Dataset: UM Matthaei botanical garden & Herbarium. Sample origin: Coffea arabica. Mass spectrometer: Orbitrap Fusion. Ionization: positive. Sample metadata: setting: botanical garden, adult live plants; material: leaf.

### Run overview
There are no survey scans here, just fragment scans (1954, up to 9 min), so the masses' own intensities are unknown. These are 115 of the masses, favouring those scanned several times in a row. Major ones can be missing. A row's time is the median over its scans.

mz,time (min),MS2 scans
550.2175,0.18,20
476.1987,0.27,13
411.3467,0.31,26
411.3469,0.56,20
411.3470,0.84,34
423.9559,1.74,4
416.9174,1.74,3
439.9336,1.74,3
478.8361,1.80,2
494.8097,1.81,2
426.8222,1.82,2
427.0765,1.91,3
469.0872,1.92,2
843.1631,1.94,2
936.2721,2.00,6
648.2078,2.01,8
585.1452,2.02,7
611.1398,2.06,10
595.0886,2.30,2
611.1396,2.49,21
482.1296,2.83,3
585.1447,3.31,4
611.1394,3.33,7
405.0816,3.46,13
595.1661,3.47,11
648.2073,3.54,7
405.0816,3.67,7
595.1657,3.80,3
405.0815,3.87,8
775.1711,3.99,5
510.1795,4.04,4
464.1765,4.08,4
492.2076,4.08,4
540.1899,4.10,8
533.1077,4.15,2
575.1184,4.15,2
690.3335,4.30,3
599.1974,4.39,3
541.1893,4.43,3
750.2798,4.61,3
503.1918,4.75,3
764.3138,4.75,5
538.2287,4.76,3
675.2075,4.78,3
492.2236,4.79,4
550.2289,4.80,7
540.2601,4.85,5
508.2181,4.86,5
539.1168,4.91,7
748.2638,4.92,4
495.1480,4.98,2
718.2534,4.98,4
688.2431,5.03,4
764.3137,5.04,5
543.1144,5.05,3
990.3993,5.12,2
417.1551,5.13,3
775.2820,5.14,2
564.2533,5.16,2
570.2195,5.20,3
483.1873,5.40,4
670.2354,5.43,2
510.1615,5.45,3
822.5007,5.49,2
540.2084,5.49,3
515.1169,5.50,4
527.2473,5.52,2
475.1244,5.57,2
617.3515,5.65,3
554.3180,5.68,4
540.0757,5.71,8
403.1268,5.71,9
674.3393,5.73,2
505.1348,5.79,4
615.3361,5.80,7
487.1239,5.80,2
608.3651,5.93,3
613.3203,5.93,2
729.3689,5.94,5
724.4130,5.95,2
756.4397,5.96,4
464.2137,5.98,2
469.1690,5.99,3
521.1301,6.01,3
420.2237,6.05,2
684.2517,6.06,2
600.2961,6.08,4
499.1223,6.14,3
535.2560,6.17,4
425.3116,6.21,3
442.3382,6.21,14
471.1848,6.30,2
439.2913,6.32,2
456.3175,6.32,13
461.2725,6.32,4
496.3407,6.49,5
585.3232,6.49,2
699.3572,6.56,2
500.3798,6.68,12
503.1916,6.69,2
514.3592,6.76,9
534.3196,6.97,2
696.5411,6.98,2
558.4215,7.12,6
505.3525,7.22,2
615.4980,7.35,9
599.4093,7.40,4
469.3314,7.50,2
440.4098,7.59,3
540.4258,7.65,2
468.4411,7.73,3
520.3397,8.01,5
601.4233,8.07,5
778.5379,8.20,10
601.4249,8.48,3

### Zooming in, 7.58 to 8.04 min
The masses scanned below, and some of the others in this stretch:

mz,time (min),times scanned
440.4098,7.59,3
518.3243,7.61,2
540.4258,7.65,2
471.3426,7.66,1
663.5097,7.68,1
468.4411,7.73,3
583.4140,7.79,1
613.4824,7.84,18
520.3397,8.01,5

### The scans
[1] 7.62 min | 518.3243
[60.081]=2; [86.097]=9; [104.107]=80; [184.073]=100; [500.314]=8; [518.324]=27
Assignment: Fragments are those of a lysophosphatidylcholine. Mass fits LPC 18:3, C26H48NO7P, as [M+H]+. Double-bond position and branching are not determined.
Peaks:
m/z 86.097 C5H12N+
m/z 104.107 C5H14NO+
m/z 184.073 C5H15NO4P+
m/z 500.314 C26H47NO6P+ (H2O lost)
m/z 518.324 precursor

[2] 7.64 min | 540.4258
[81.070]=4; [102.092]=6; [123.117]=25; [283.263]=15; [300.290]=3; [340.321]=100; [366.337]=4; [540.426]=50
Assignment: Ion formula C31H58NO6+; adduct and structure open. (p = 0.99).
Peaks:
m/z 102.092 C5H12NO+
m/z 123.117 C9H15+
m/z 283.263 C18H35O2+
m/z 340.321 C21H42NO2+
m/z 366.337 C23H44NO2+
m/z 540.426 precursor

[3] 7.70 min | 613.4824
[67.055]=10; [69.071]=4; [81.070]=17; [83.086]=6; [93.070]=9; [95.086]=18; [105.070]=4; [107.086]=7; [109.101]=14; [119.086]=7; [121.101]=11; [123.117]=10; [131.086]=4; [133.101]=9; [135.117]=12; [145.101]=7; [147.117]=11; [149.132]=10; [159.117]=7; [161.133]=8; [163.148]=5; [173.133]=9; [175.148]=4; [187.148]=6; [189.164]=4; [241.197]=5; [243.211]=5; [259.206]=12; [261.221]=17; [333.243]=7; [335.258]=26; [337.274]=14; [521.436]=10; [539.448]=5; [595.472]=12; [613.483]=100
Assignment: C39H65O5+; most likely C39H64O5 as [M+H]+. No structure assigned. (p = 0.98).
Peaks:
m/z 67.055 C5H7+
m/z 69.071 C5H9+
m/z 81.070 C6H9+
m/z 83.086 C6H11+
m/z 93.070 C7H9+
m/z 95.086 C7H11+
m/z 105.070 C8H9+
m/z 107.086 C8H11+
m/z 109.101 C8H13+
m/z 119.086 C9H11+
m/z 121.101 C9H13+
m/z 123.117 C9H15+
m/z 131.086 C10H11+
m/z 133.101 C10H13+
m/z 135.117 C10H15+
m/z 145.101 C11H13+
m/z 147.117 C11H15+
m/z 149.132 C11H17+
m/z 159.117 C12H15+
m/z 161.133 C12H17+
m/z 163.148 C12H19+
m/z 173.133 C13H17+
m/z 175.148 C13H19+
m/z 187.148 C14H19+
m/z 189.164 C14H21+
m/z 243.211 C18H27+
m/z 259.206 C18H27O+
m/z 261.221 C18H29O+
m/z 333.243 C21H33O3+
m/z 335.258 C21H35O3+
m/z 337.274 C21H37O3+
m/z 521.436 C36H57O2+ (C3H8O3 lost)
m/z 539.448 C36H59O3+ (C3H6O2 lost)
m/z 595.472 C39H63O4+ (H2O lost)
m/z 613.483 precursor

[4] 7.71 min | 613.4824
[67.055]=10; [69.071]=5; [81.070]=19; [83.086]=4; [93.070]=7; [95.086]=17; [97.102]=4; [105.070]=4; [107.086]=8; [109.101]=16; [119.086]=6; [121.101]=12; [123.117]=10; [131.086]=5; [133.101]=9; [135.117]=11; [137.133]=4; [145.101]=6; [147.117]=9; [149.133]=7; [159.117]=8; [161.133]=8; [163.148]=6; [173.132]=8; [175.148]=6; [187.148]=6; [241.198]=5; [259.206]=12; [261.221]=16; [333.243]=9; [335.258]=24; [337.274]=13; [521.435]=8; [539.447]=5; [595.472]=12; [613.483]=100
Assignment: C39H65O5+; most likely C39H64O5 as [M+H]+. No structure assigned. (p = 0.98).
Peaks:
m/z 67.055 C5H7+
m/z 69.071 C5H9+
m/z 81.070 C6H9+
m/z 83.086 C6H11+
m/z 93.070 C7H9+
m/z 95.086 C7H11+
m/z 97.102 C7H13+
m/z 105.070 C8H9+
m/z 107.086 C8H11+
m/z 109.101 C8H13+
m/z 119.086 C9H11+
m/z 121.101 C9H13+
m/z 123.117 C9H15+
m/z 131.086 C10H11+
m/z 133.101 C10H13+
m/z 135.117 C10H15+
m/z 137.133 C10H17+
m/z 145.101 C11H13+
m/z 147.117 C11H15+
m/z 149.133 C11H17+
m/z 159.117 C12H15+
m/z 161.133 C12H17+
m/z 163.148 C12H19+
m/z 173.132 C13H17+
m/z 175.148 C13H19+
m/z 187.148 C14H19+
m/z 259.206 C18H27O+
m/z 261.221 C18H29O+
m/z 333.243 C21H33O3+
m/z 335.258 C21H35O3+
m/z 337.274 C21H37O3+
m/z 521.435 C36H57O2+ (C3H8O3 lost)
m/z 539.447 C36H59O3+ (C3H6O2 lost)
m/z 595.472 C39H63O4+ (H2O lost)
m/z 613.483 precursor

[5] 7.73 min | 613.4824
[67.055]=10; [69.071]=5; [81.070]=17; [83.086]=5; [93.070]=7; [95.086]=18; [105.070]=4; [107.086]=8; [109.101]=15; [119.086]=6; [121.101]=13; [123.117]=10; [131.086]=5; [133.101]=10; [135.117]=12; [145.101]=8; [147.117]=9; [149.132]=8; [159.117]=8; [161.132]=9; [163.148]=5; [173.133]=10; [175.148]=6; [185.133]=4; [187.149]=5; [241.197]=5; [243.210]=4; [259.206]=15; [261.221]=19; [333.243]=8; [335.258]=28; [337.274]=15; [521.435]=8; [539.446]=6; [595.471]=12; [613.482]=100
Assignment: C39H65O5+; most likely C39H64O5 as [M+H]+. No structure assigned. (p = 0.98).
Peaks:
m/z 67.055 C5H7+
m/z 69.071 C5H9+
m/z 81.070 C6H9+
m/z 83.086 C6H11+
m/z 93.070 C7H9+
m/z 95.086 C7H11+
m/z 105.070 C8H9+
m/z 107.086 C8H11+
m/z 109.101 C8H13+
m/z 119.086 C9H11+
m/z 121.101 C9H13+
m/z 123.117 C9H15+
m/z 131.086 C10H11+
m/z 133.101 C10H13+
m/z 135.117 C10H15+
m/z 145.101 C11H13+
m/z 147.117 C11H15+
m/z 149.132 C11H17+
m/z 159.117 C12H15+
m/z 161.132 C12H17+
m/z 163.148 C12H19+
m/z 173.133 C13H17+
m/z 175.148 C13H19+
m/z 185.133 C14H17+
m/z 187.149 C14H19+
m/z 243.210 C18H27+
m/z 259.206 C18H27O+
m/z 261.221 C18H29O+
m/z 333.243 C21H33O3+
m/z 335.258 C21H35O3+
m/z 337.274 C21H37O3+
m/z 521.435 C36H57O2+ (C3H8O3 lost)
m/z 539.446 C36H59O3+ (C3H6O2 lost)
m/z 595.471 C39H63O4+ (H2O lost)
m/z 613.482 precursor

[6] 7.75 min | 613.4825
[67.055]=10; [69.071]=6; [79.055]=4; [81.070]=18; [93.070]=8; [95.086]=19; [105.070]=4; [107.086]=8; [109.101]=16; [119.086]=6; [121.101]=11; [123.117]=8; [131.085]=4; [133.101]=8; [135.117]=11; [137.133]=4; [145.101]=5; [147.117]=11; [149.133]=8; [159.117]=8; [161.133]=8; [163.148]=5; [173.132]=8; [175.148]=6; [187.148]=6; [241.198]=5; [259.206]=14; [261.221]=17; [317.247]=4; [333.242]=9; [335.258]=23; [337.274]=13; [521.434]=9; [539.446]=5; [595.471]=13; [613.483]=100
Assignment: C39H65O5+; most likely C39H64O5 as [M+H]+. No structure assigned. (p = 0.98). Class: Glycerolipids.
Peaks:
m/z 67.055 C5H7+
m/z 69.071 C5H9+
m/z 79.055 C6H7+
m/z 81.070 C6H9+
m/z 93.070 C7H9+
m/z 95.086 C7H11+
m/z 105.070 C8H9+
m/z 107.086 C8H11+
m/z 109.101 C8H13+
m/z 119.086 C9H11+
m/z 121.101 C9H13+
m/z 123.117 C9H15+
m/z 131.085 C10H11+
m/z 133.101 C10H13+
m/z 135.117 C10H15+
m/z 137.133 C10H17+
m/z 145.101 C11H13+
m/z 147.117 C11H15+
m/z 149.133 C11H17+
m/z 159.117 C12H15+
m/z 161.133 C12H17+
m/z 163.148 C12H19+
m/z 173.132 C13H17+
m/z 175.148 C13H19+
m/z 187.148 C14H19+
m/z 259.206 C18H27O+
m/z 261.221 C18H29O+
m/z 317.247 C21H33O2+
m/z 333.242 C21H33O3+
m/z 335.258 C21H35O3+
m/z 337.274 C21H37O3+
m/z 521.434 C36H57O2+ (C3H8O3 lost)
m/z 539.446 C36H59O3+ (C3H6O2 lost)
m/z 595.471 C39H63O4+ (H2O lost)
m/z 613.483 precursor

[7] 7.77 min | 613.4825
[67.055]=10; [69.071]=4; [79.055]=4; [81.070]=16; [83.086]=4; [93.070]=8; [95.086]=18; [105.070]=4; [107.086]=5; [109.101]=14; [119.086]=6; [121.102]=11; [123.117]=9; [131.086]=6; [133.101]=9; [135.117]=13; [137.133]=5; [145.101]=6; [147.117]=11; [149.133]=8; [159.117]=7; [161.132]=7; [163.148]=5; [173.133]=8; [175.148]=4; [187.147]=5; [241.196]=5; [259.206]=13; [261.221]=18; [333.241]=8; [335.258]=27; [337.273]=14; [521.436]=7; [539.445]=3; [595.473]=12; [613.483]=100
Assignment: C39H65O5+; most likely C39H64O5 as [M+H]+. No structure assigned. (p = 0.98). Class: Glycerolipids.
Peaks:
m/z 67.055 C5H7+
m/z 69.071 C5H9+
m/z 79.055 C6H7+
m/z 81.070 C6H9+
m/z 83.086 C6H11+
m/z 93.070 C7H9+
m/z 95.086 C7H11+
m/z 105.070 C8H9+
m/z 107.086 C8H11+
m/z 109.101 C8H13+
m/z 119.086 C9H11+
m/z 121.102 C9H13+
m/z 123.117 C9H15+
m/z 131.086 C10H11+
m/z 133.101 C10H13+
m/z 135.117 C10H15+
m/z 137.133 C10H17+
m/z 145.101 C11H13+
m/z 147.117 C11H15+
m/z 149.133 C11H17+
m/z 159.117 C12H15+
m/z 161.132 C12H17+
m/z 163.148 C12H19+
m/z 173.133 C13H17+
m/z 175.148 C13H19+
m/z 187.147 C14H19+
m/z 241.196 C18H25+
m/z 259.206 C18H27O+
m/z 261.221 C18H29O+
m/z 333.241 C21H33O3+
m/z 335.258 C21H35O3+
m/z 337.273 C21H37O3+
m/z 521.436 C36H57O2+ (C3H8O3 lost)
m/z 539.445 C36H59O3+ (C3H6O2 lost)
m/z 595.473 C39H63O4+ (H2O lost)
m/z 613.483 precursor

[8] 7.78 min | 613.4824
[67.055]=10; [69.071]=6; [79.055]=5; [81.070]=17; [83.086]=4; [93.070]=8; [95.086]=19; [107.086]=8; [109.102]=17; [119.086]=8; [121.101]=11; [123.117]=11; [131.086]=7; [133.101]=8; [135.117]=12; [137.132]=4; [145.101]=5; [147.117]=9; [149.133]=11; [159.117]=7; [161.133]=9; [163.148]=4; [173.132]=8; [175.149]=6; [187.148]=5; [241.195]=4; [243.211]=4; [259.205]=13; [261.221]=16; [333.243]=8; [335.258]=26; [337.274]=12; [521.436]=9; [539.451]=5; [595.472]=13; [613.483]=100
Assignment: C39H65O5+; most likely C39H64O5 as [M+H]+. No structure assigned. (p = 0.98).
Peaks:
m/z 67.055 C5H7+
m/z 69.071 C5H9+
m/z 79.055 C6H7+
m/z 81.070 C6H9+
m/z 83.086 C6H11+
m/z 93.070 C7H9+
m/z 95.086 C7H11+
m/z 107.086 C8H11+
m/z 109.102 C8H13+
m/z 119.086 C9H11+
m/z 121.101 C9H13+
m/z 123.117 C9H15+
m/z 131.086 C10H11+
m/z 133.101 C10H13+
m/z 135.117 C10H15+
m/z 137.132 C10H17+
m/z 145.101 C11H13+
m/z 147.117 C11H15+
m/z 149.133 C11H17+
m/z 159.117 C12H15+
m/z 161.133 C12H17+
m/z 163.148 C12H19+
m/z 173.132 C13H17+
m/z 175.149 C13H19+
m/z 187.148 C14H19+
m/z 241.195 C18H25+
m/z 243.211 C18H27+
m/z 259.205 C18H27O+
m/z 261.221 C18H29O+
m/z 333.243 C21H33O3+
m/z 335.258 C21H35O3+
m/z 337.274 C21H37O3+
m/z 521.436 C36H57O2+ (C3H8O3 lost)
m/z 595.472 C39H63O4+ (H2O lost)
m/z 613.483 precursor

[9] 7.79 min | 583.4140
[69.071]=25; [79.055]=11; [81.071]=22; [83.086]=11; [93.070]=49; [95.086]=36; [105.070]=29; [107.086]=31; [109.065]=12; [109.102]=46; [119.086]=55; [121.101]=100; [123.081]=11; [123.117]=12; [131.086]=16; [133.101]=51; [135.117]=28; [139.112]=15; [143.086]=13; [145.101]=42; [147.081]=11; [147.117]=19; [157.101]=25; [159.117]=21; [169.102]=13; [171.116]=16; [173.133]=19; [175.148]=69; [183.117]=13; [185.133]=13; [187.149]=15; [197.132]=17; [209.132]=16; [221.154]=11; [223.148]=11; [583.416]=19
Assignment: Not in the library, but it fragments like Astaxanthin (CC(C=CC=C(C)C=CC1C(C)C(=O)C(=O)CC1(C)C)=CC=CC=C(C)C=CC=C(C)C=CC1C(C)C(=O)C(=O)CC1(C)C) offset by -13.9793 = +H2 -O. That gives C40H54O3 ([M+H]+). Reads as a carbonyl reduced to CH2. The scaffold is a hypothesis.
Peaks:
m/z 69.071 C5H9+
m/z 81.071 C6H9+
m/z 83.086 C6H11+
m/z 93.070 C7H9+
m/z 95.086 C7H11+
m/z 105.070 C8H9+
m/z 107.086 C8H11+
m/z 109.102 C8H13+
m/z 119.086 C9H11+
m/z 121.101 C9H13+
m/z 123.117 C9H15+
m/z 131.086 C10H11+
m/z 133.101 C10H13+
m/z 135.117 C10H15+
m/z 143.086 C11H11+
m/z 145.101 C11H13+
m/z 147.117 C11H15+
m/z 157.101 C12H13+
m/z 159.117 C12H15+
m/z 169.102 C13H13+
m/z 171.116 C13H15+
m/z 173.133 C13H17+
m/z 175.148 C13H19+
m/z 183.117 C14H15+
m/z 185.133 C14H17+
m/z 187.149 C14H19+
m/z 197.132 C15H17+
m/z 209.132 C16H17+
m/z 223.148 C17H19+
m/z 583.416 precursor

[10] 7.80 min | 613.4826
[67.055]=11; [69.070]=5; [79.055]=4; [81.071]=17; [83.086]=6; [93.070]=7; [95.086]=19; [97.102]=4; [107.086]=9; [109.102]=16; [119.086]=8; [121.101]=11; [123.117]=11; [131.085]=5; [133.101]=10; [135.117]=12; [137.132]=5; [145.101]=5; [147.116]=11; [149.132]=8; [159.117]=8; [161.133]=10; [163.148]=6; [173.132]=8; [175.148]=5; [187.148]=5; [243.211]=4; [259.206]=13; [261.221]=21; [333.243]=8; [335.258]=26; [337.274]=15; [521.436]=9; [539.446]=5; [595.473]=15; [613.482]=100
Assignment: C39H65O5+; most likely C39H64O5 as [M+H]+. No structure assigned. (p = 0.98). Class: Glycerolipids.
Peaks:
m/z 67.055 C5H7+
m/z 69.070 C5H9+
m/z 79.055 C6H7+
m/z 81.071 C6H9+
m/z 83.086 C6H11+
m/z 93.070 C7H9+
m/z 95.086 C7H11+
m/z 97.102 C7H13+
m/z 107.086 C8H11+
m/z 109.102 C8H13+
m/z 119.086 C9H11+
m/z 121.101 C9H13+
m/z 123.117 C9H15+
m/z 131.085 C10H11+
m/z 133.101 C10H13+
m/z 135.117 C10H15+
m/z 137.132 C10H17+
m/z 145.101 C11H13+
m/z 147.116 C11H15+
m/z 149.132 C11H17+
m/z 159.117 C12H15+
m/z 161.133 C12H17+
m/z 163.148 C12H19+
m/z 173.132 C13H17+
m/z 175.148 C13H19+
m/z 187.148 C14H19+
m/z 243.211 C18H27+
m/z 259.206 C18H27O+
m/z 261.221 C18H29O+
m/z 333.243 C21H33O3+
m/z 335.258 C21H35O3+
m/z 337.274 C21H37O3+
m/z 521.436 C36H57O2+ (C3H8O3 lost)
m/z 539.446 C36H59O3+ (C3H6O2 lost)
m/z 595.473 C39H63O4+ (H2O lost)
m/z 613.482 precursor

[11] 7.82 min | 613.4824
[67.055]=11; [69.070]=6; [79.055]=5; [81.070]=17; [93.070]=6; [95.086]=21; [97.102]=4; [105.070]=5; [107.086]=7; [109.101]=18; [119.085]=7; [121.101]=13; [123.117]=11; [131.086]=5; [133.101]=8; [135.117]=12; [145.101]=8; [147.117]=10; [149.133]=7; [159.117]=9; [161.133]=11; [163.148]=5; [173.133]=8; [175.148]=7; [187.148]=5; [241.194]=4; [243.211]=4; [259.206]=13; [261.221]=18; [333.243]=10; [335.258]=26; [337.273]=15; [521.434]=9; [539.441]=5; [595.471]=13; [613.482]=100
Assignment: C39H65O5+; most likely C39H64O5 as [M+H]+. No structure assigned. (p = 0.98). Class: Glycerolipids.
Peaks:
m/z 67.055 C5H7+
m/z 69.070 C5H9+
m/z 79.055 C6H7+
m/z 81.070 C6H9+
m/z 93.070 C7H9+
m/z 95.086 C7H11+
m/z 97.102 C7H13+
m/z 105.070 C8H9+
m/z 107.086 C8H11+
m/z 109.101 C8H13+
m/z 119.085 C9H11+
m/z 121.101 C9H13+
m/z 123.117 C9H15+
m/z 131.086 C10H11+
m/z 133.101 C10H13+
m/z 135.117 C10H15+
m/z 145.101 C11H13+
m/z 147.117 C11H15+
m/z 149.133 C11H17+
m/z 159.117 C12H15+
m/z 161.133 C12H17+
m/z 163.148 C12H19+
m/z 173.133 C13H17+
m/z 175.148 C13H19+
m/z 187.148 C14H19+
m/z 241.194 C18H25+
m/z 243.211 C18H27+
m/z 259.206 C18H27O+
m/z 261.221 C18H29O+
m/z 333.243 C21H33O3+
m/z 335.258 C21H35O3+
m/z 337.273 C21H37O3+
m/z 521.434 C36H57O2+ (C3H8O3 lost)
m/z 595.471 C39H63O4+ (H2O lost)
m/z 613.482 precursor

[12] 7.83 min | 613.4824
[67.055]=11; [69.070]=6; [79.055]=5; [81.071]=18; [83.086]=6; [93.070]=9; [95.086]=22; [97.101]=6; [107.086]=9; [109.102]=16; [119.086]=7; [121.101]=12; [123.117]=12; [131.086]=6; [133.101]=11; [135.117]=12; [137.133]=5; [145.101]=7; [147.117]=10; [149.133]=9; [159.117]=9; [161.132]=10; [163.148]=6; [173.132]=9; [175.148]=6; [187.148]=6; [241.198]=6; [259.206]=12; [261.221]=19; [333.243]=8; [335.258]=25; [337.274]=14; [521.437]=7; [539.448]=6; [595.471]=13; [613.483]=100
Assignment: C39H65O5+; most likely C39H64O5 as [M+H]+. No structure assigned. (p = 0.98).
Peaks:
m/z 67.055 C5H7+
m/z 69.070 C5H9+
m/z 79.055 C6H7+
m/z 81.071 C6H9+
m/z 83.086 C6H11+
m/z 93.070 C7H9+
m/z 95.086 C7H11+
m/z 97.101 C7H13+
m/z 107.086 C8H11+
m/z 109.102 C8H13+
m/z 119.086 C9H11+
m/z 121.101 C9H13+
m/z 123.117 C9H15+
m/z 131.086 C10H11+
m/z 133.101 C10H13+
m/z 135.117 C10H15+
m/z 137.133 C10H17+
m/z 145.101 C11H13+
m/z 147.117 C11H15+
m/z 149.133 C11H17+
m/z 159.117 C12H15+
m/z 161.132 C12H17+
m/z 163.148 C12H19+
m/z 173.132 C13H17+
m/z 175.148 C13H19+
m/z 187.148 C14H19+
m/z 259.206 C18H27O+
m/z 261.221 C18H29O+
m/z 333.243 C21H33O3+
m/z 335.258 C21H35O3+
m/z 337.274 C21H37O3+
m/z 521.437 C36H57O2+ (C3H8O3 lost)
m/z 539.448 C36H59O3+ (C3H6O2 lost)
m/z 595.471 C39H63O4+ (H2O lost)
m/z 613.483 precursor

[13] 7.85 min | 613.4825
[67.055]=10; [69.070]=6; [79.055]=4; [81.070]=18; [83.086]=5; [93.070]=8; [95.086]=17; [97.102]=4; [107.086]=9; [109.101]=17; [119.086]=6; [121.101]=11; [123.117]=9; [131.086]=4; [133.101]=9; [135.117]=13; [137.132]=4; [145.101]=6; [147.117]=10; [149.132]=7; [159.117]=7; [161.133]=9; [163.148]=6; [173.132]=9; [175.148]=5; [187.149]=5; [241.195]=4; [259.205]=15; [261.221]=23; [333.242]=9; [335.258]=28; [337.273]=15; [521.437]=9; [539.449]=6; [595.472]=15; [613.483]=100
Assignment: C39H65O5+; most likely C39H64O5 as [M+H]+. No structure assigned. (p = 0.98). Class: Glycerolipids.
Peaks:
m/z 67.055 C5H7+
m/z 69.070 C5H9+
m/z 79.055 C6H7+
m/z 81.070 C6H9+
m/z 83.086 C6H11+
m/z 93.070 C7H9+
m/z 95.086 C7H11+
m/z 97.102 C7H13+
m/z 107.086 C8H11+
m/z 109.101 C8H13+
m/z 119.086 C9H11+
m/z 121.101 C9H13+
m/z 123.117 C9H15+
m/z 131.086 C10H11+
m/z 133.101 C10H13+
m/z 135.117 C10H15+
m/z 137.132 C10H17+
m/z 145.101 C11H13+
m/z 147.117 C11H15+
m/z 149.132 C11H17+
m/z 159.117 C12H15+
m/z 161.133 C12H17+
m/z 163.148 C12H19+
m/z 173.132 C13H17+
m/z 175.148 C13H19+
m/z 187.149 C14H19+
m/z 241.195 C18H25+
m/z 259.205 C18H27O+
m/z 261.221 C18H29O+
m/z 333.242 C21H33O3+
m/z 335.258 C21H35O3+
m/z 337.273 C21H37O3+
m/z 521.437 C36H57O2+ (C3H8O3 lost)
m/z 595.472 C39H63O4+ (H2O lost)
m/z 613.483 precursor

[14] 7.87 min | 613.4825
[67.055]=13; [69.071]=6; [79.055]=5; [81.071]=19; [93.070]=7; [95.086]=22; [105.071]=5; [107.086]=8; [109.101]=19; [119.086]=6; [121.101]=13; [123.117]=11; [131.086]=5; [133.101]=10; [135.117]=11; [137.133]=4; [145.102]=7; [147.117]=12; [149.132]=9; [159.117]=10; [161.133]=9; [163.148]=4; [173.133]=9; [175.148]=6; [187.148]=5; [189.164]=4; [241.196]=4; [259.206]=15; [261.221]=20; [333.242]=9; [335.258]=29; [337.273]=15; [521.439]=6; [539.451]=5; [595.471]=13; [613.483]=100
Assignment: C39H65O5+; most likely C39H64O5 as [M+H]+. No structure assigned. (p = 0.98).
Peaks:
m/z 67.055 C5H7+
m/z 69.071 C5H9+
m/z 79.055 C6H7+
m/z 81.071 C6H9+
m/z 93.070 C7H9+
m/z 95.086 C7H11+
m/z 105.071 C8H9+
m/z 107.086 C8H11+
m/z 109.101 C8H13+
m/z 119.086 C9H11+
m/z 121.101 C9H13+
m/z 123.117 C9H15+
m/z 131.086 C10H11+
m/z 133.101 C10H13+
m/z 135.117 C10H15+
m/z 137.133 C10H17+
m/z 145.102 C11H13+
m/z 147.117 C11H15+
m/z 149.132 C11H17+
m/z 159.117 C12H15+
m/z 161.133 C12H17+
m/z 163.148 C12H19+
m/z 173.133 C13H17+
m/z 175.148 C13H19+
m/z 187.148 C14H19+
m/z 189.164 C14H21+
m/z 241.196 C18H25+
m/z 259.206 C18H27O+
m/z 261.221 C18H29O+
m/z 333.242 C21H33O3+
m/z 335.258 C21H35O3+
m/z 337.273 C21H37O3+
m/z 595.471 C39H63O4+ (H2O lost)
m/z 613.483 precursor

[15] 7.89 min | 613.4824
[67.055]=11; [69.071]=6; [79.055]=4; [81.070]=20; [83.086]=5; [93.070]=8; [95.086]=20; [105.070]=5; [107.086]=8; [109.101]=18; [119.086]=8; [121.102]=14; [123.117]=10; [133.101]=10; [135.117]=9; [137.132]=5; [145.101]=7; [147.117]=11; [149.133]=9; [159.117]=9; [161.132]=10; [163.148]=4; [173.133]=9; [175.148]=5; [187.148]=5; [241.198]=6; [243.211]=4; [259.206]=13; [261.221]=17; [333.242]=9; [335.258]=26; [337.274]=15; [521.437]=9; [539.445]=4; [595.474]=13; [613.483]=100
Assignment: C39H65O5+; most likely C39H64O5 as [M+H]+. No structure assigned. (p = 0.98).
Peaks:
m/z 67.055 C5H7+
m/z 69.071 C5H9+
m/z 79.055 C6H7+
m/z 81.070 C6H9+
m/z 83.086 C6H11+
m/z 93.070 C7H9+
m/z 95.086 C7H11+
m/z 105.070 C8H9+
m/z 107.086 C8H11+
m/z 109.101 C8H13+
m/z 119.086 C9H11+
m/z 121.102 C9H13+
m/z 123.117 C9H15+
m/z 133.101 C10H13+
m/z 135.117 C10H15+
m/z 137.132 C10H17+
m/z 145.101 C11H13+
m/z 147.117 C11H15+
m/z 149.133 C11H17+
m/z 159.117 C12H15+
m/z 161.132 C12H17+
m/z 163.148 C12H19+
m/z 173.133 C13H17+
m/z 175.148 C13H19+
m/z 187.148 C14H19+
m/z 243.211 C18H27+
m/z 259.206 C18H27O+
m/z 261.221 C18H29O+
m/z 333.242 C21H33O3+
m/z 335.258 C21H35O3+
m/z 337.274 C21H37O3+
m/z 521.437 C36H57O2+ (C3H8O3 lost)
m/z 539.445 C36H59O3+ (C3H6O2 lost)
m/z 595.474 C39H63O4+ (H2O lost)
m/z 613.483 precursor

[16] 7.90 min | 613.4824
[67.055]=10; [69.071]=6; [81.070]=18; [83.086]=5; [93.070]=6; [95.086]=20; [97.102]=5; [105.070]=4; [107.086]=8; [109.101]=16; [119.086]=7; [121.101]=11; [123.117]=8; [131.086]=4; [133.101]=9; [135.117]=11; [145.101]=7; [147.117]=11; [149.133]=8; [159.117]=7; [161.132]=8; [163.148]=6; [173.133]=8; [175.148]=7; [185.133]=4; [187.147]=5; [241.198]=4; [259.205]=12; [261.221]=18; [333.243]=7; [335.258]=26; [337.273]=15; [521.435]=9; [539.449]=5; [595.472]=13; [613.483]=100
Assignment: C39H65O5+; most likely C39H64O5 as [M+H]+. No structure assigned. (p = 0.98).
Peaks:
m/z 67.055 C5H7+
m/z 69.071 C5H9+
m/z 81.070 C6H9+
m/z 83.086 C6H11+
m/z 93.070 C7H9+
m/z 95.086 C7H11+
m/z 97.102 C7H13+
m/z 105.070 C8H9+
m/z 107.086 C8H11+
m/z 109.101 C8H13+
m/z 119.086 C9H11+
m/z 121.101 C9H13+
m/z 123.117 C9H15+
m/z 131.086 C10H11+
m/z 133.101 C10H13+
m/z 135.117 C10H15+
m/z 145.101 C11H13+
m/z 147.117 C11H15+
m/z 149.133 C11H17+
m/z 159.117 C12H15+
m/z 161.132 C12H17+
m/z 163.148 C12H19+
m/z 173.133 C13H17+
m/z 175.148 C13H19+
m/z 185.133 C14H17+
m/z 187.147 C14H19+
m/z 259.205 C18H27O+
m/z 261.221 C18H29O+
m/z 333.243 C21H33O3+
m/z 335.258 C21H35O3+
m/z 337.273 C21H37O3+
m/z 521.435 C36H57O2+ (C3H8O3 lost)
m/z 595.472 C39H63O4+ (H2O lost)
m/z 613.483 precursor

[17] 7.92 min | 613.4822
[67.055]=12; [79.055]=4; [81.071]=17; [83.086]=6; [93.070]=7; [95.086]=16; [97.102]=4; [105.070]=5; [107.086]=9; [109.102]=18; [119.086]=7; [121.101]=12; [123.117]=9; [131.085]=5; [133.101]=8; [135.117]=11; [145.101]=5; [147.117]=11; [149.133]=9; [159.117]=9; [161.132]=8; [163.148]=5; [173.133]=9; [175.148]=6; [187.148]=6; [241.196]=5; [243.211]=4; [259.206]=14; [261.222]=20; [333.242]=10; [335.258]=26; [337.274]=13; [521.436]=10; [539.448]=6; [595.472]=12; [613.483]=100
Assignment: C39H65O5+; most likely C39H64O5 as [M+H]+. No structure assigned. (p = 0.98).
Peaks:
m/z 67.055 C5H7+
m/z 79.055 C6H7+
m/z 81.071 C6H9+
m/z 83.086 C6H11+
m/z 93.070 C7H9+
m/z 95.086 C7H11+
m/z 97.102 C7H13+
m/z 105.070 C8H9+
m/z 107.086 C8H11+
m/z 109.102 C8H13+
m/z 119.086 C9H11+
m/z 121.101 C9H13+
m/z 123.117 C9H15+
m/z 131.085 C10H11+
m/z 133.101 C10H13+
m/z 135.117 C10H15+
m/z 145.101 C11H13+
m/z 147.117 C11H15+
m/z 149.133 C11H17+
m/z 159.117 C12H15+
m/z 161.132 C12H17+
m/z 163.148 C12H19+
m/z 173.133 C13H17+
m/z 175.148 C13H19+
m/z 187.148 C14H19+
m/z 241.196 C18H25+
m/z 243.211 C18H27+
m/z 259.206 C18H27O+
m/z 261.222 C18H29O+
m/z 333.242 C21H33O3+
m/z 335.258 C21H35O3+
m/z 337.274 C21H37O3+
m/z 521.436 C36H57O2+ (C3H8O3 lost)
m/z 539.448 C36H59O3+ (C3H6O2 lost)
m/z 595.472 C39H63O4+ (H2O lost)
m/z 613.483 precursor

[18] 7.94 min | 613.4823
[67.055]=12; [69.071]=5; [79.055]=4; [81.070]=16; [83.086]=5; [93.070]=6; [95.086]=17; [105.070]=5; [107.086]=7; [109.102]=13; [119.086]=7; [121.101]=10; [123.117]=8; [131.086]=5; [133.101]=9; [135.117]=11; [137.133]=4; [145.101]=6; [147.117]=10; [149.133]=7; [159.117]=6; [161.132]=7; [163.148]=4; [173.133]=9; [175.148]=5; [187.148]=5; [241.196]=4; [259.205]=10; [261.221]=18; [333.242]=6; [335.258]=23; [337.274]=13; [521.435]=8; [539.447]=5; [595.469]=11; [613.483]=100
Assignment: C39H65O5+; most likely C39H64O5 as [M+H]+. No structure assigned. (p = 0.98).
Peaks:
m/z 67.055 C5H7+
m/z 69.071 C5H9+
m/z 79.055 C6H7+
m/z 81.070 C6H9+
m/z 83.086 C6H11+
m/z 93.070 C7H9+
m/z 95.086 C7H11+
m/z 105.070 C8H9+
m/z 107.086 C8H11+
m/z 109.102 C8H13+
m/z 119.086 C9H11+
m/z 121.101 C9H13+
m/z 123.117 C9H15+
m/z 131.086 C10H11+
m/z 133.101 C10H13+
m/z 135.117 C10H15+
m/z 137.133 C10H17+
m/z 145.101 C11H13+
m/z 147.117 C11H15+
m/z 149.133 C11H17+
m/z 159.117 C12H15+
m/z 161.132 C12H17+
m/z 163.148 C12H19+
m/z 173.133 C13H17+
m/z 175.148 C13H19+
m/z 187.148 C14H19+
m/z 241.196 C18H25+
m/z 259.205 C18H27O+
m/z 261.221 C18H29O+
m/z 333.242 C21H33O3+
m/z 335.258 C21H35O3+
m/z 337.274 C21H37O3+
m/z 521.435 C36H57O2+ (C3H8O3 lost)
m/z 539.447 C36H59O3+ (C3H6O2 lost)
m/z 613.483 precursor

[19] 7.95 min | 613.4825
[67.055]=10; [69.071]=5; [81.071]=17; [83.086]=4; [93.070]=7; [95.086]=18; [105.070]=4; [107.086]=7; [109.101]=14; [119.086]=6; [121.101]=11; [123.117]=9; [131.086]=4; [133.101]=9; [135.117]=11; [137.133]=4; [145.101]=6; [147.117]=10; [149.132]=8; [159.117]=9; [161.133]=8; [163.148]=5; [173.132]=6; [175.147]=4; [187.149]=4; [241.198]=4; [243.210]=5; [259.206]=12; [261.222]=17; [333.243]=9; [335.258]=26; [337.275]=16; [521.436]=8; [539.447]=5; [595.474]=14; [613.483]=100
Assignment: C39H65O5+; most likely C39H64O5 as [M+H]+. No structure assigned. (p = 0.98).
Peaks:
m/z 67.055 C5H7+
m/z 69.071 C5H9+
m/z 81.071 C6H9+
m/z 83.086 C6H11+
m/z 93.070 C7H9+
m/z 95.086 C7H11+
m/z 105.070 C8H9+
m/z 107.086 C8H11+
m/z 109.101 C8H13+
m/z 119.086 C9H11+
m/z 121.101 C9H13+
m/z 123.117 C9H15+
m/z 131.086 C10H11+
m/z 133.101 C10H13+
m/z 135.117 C10H15+
m/z 137.133 C10H17+
m/z 145.101 C11H13+
m/z 147.117 C11H15+
m/z 149.132 C11H17+
m/z 159.117 C12H15+
m/z 161.133 C12H17+
m/z 163.148 C12H19+
m/z 173.132 C13H17+
m/z 175.147 C13H19+
m/z 187.149 C14H19+
m/z 243.210 C18H27+
m/z 259.206 C18H27O+
m/z 261.222 C18H29O+
m/z 333.243 C21H33O3+
m/z 335.258 C21H35O3+
m/z 337.275 C21H37O3+
m/z 521.436 C36H57O2+ (C3H8O3 lost)
m/z 539.447 C36H59O3+ (C3H6O2 lost)
m/z 595.474 C39H63O4+ (H2O lost)
m/z 613.483 precursor

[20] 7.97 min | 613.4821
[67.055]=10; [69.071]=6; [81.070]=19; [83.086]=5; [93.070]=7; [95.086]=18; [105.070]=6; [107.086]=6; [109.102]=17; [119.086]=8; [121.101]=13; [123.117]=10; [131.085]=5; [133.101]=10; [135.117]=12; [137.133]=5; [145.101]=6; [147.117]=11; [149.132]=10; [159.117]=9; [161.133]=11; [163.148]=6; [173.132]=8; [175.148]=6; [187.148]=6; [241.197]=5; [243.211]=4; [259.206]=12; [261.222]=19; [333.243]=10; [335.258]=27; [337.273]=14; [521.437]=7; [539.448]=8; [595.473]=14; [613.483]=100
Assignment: C39H65O5+; most likely C39H64O5 as [M+H]+. No structure assigned. (p = 0.98). Class: Glycerolipids.
Peaks:
m/z 67.055 C5H7+
m/z 69.071 C5H9+
m/z 81.070 C6H9+
m/z 83.086 C6H11+
m/z 93.070 C7H9+
m/z 95.086 C7H11+
m/z 105.070 C8H9+
m/z 107.086 C8H11+
m/z 109.102 C8H13+
m/z 119.086 C9H11+
m/z 121.101 C9H13+
m/z 123.117 C9H15+
m/z 131.085 C10H11+
m/z 133.101 C10H13+
m/z 135.117 C10H15+
m/z 137.133 C10H17+
m/z 145.101 C11H13+
m/z 147.117 C11H15+
m/z 149.132 C11H17+
m/z 159.117 C12H15+
m/z 161.133 C12H17+
m/z 163.148 C12H19+
m/z 173.132 C13H17+
m/z 175.148 C13H19+
m/z 187.148 C14H19+
m/z 243.211 C18H27+
m/z 259.206 C18H27O+
m/z 261.222 C18H29O+
m/z 333.243 C21H33O3+
m/z 335.258 C21H35O3+
m/z 337.273 C21H37O3+
m/z 521.437 C36H57O2+ (C3H8O3 lost)
m/z 539.448 C36H59O3+ (C3H6O2 lost)
m/z 595.473 C39H63O4+ (H2O lost)
m/z 613.483 precursor

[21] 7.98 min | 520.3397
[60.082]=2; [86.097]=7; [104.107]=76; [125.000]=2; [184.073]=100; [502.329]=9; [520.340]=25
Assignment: lysophosphatidylcholine; LPC 18:2; C26H50NO7P; [M+H]+.
Peaks:
m/z 86.097 C5H12N+
m/z 104.107 C5H14NO+
m/z 184.073 C5H15NO4P+
m/z 502.329 C26H49NO6P+ (H2O lost)
m/z 520.340 precursor

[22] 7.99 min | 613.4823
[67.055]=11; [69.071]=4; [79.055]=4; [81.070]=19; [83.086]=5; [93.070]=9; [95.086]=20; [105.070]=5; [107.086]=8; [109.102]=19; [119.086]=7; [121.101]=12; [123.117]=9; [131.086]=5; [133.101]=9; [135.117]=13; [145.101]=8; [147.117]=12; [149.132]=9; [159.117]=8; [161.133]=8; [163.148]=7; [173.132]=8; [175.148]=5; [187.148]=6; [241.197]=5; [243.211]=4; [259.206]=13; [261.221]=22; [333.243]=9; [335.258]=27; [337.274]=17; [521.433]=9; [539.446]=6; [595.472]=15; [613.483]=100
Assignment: C39H65O5+; most likely C39H64O5 as [M+H]+. No structure assigned. (p = 0.98).
Peaks:
m/z 67.055 C5H7+
m/z 69.071 C5H9+
m/z 79.055 C6H7+
m/z 81.070 C6H9+
m/z 83.086 C6H11+
m/z 93.070 C7H9+
m/z 95.086 C7H11+
m/z 105.070 C8H9+
m/z 107.086 C8H11+
m/z 109.102 C8H13+
m/z 119.086 C9H11+
m/z 121.101 C9H13+
m/z 123.117 C9H15+
m/z 131.086 C10H11+
m/z 133.101 C10H13+
m/z 135.117 C10H15+
m/z 145.101 C11H13+
m/z 147.117 C11H15+
m/z 149.132 C11H17+
m/z 159.117 C12H15+
m/z 161.133 C12H17+
m/z 163.148 C12H19+
m/z 173.132 C13H17+
m/z 175.148 C13H19+
m/z 187.148 C14H19+
m/z 243.211 C18H27+
m/z 259.206 C18H27O+
m/z 261.221 C18H29O+
m/z 333.243 C21H33O3+
m/z 335.258 C21H35O3+
m/z 337.274 C21H37O3+
m/z 539.446 C36H59O3+ (C3H6O2 lost)
m/z 595.472 C39H63O4+ (H2O lost)
m/z 613.483 precursor

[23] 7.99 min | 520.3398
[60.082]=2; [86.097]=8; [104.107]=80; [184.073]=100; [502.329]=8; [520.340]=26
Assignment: Level 3: LPC 18:2 | C26H50NO7P | [M+H]+.
Peaks:
m/z 86.097 C5H12N+
m/z 104.107 C5H14NO+
m/z 184.073 C5H15NO4P+
m/z 502.329 C26H49NO6P+ (H2O lost)
m/z 520.340 precursor

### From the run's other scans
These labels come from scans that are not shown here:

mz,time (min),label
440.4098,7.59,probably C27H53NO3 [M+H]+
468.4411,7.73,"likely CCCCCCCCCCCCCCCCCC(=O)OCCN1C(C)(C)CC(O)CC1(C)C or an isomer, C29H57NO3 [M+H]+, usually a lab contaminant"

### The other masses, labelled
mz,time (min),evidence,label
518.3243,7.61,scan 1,"LPC 18:3, C26H48NO7P [M+H]+"
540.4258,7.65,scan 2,C31H58NO6+
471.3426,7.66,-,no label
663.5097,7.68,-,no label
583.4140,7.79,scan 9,probably C40H54O3 [M+H]+
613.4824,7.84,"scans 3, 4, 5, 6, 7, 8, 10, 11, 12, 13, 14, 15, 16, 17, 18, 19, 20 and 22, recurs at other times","probably C39H64O5 [M+H]+ (perhaps background, or a peak's tail)"
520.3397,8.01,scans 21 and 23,"LPC 18:2, C26H50NO7P [M+H]+"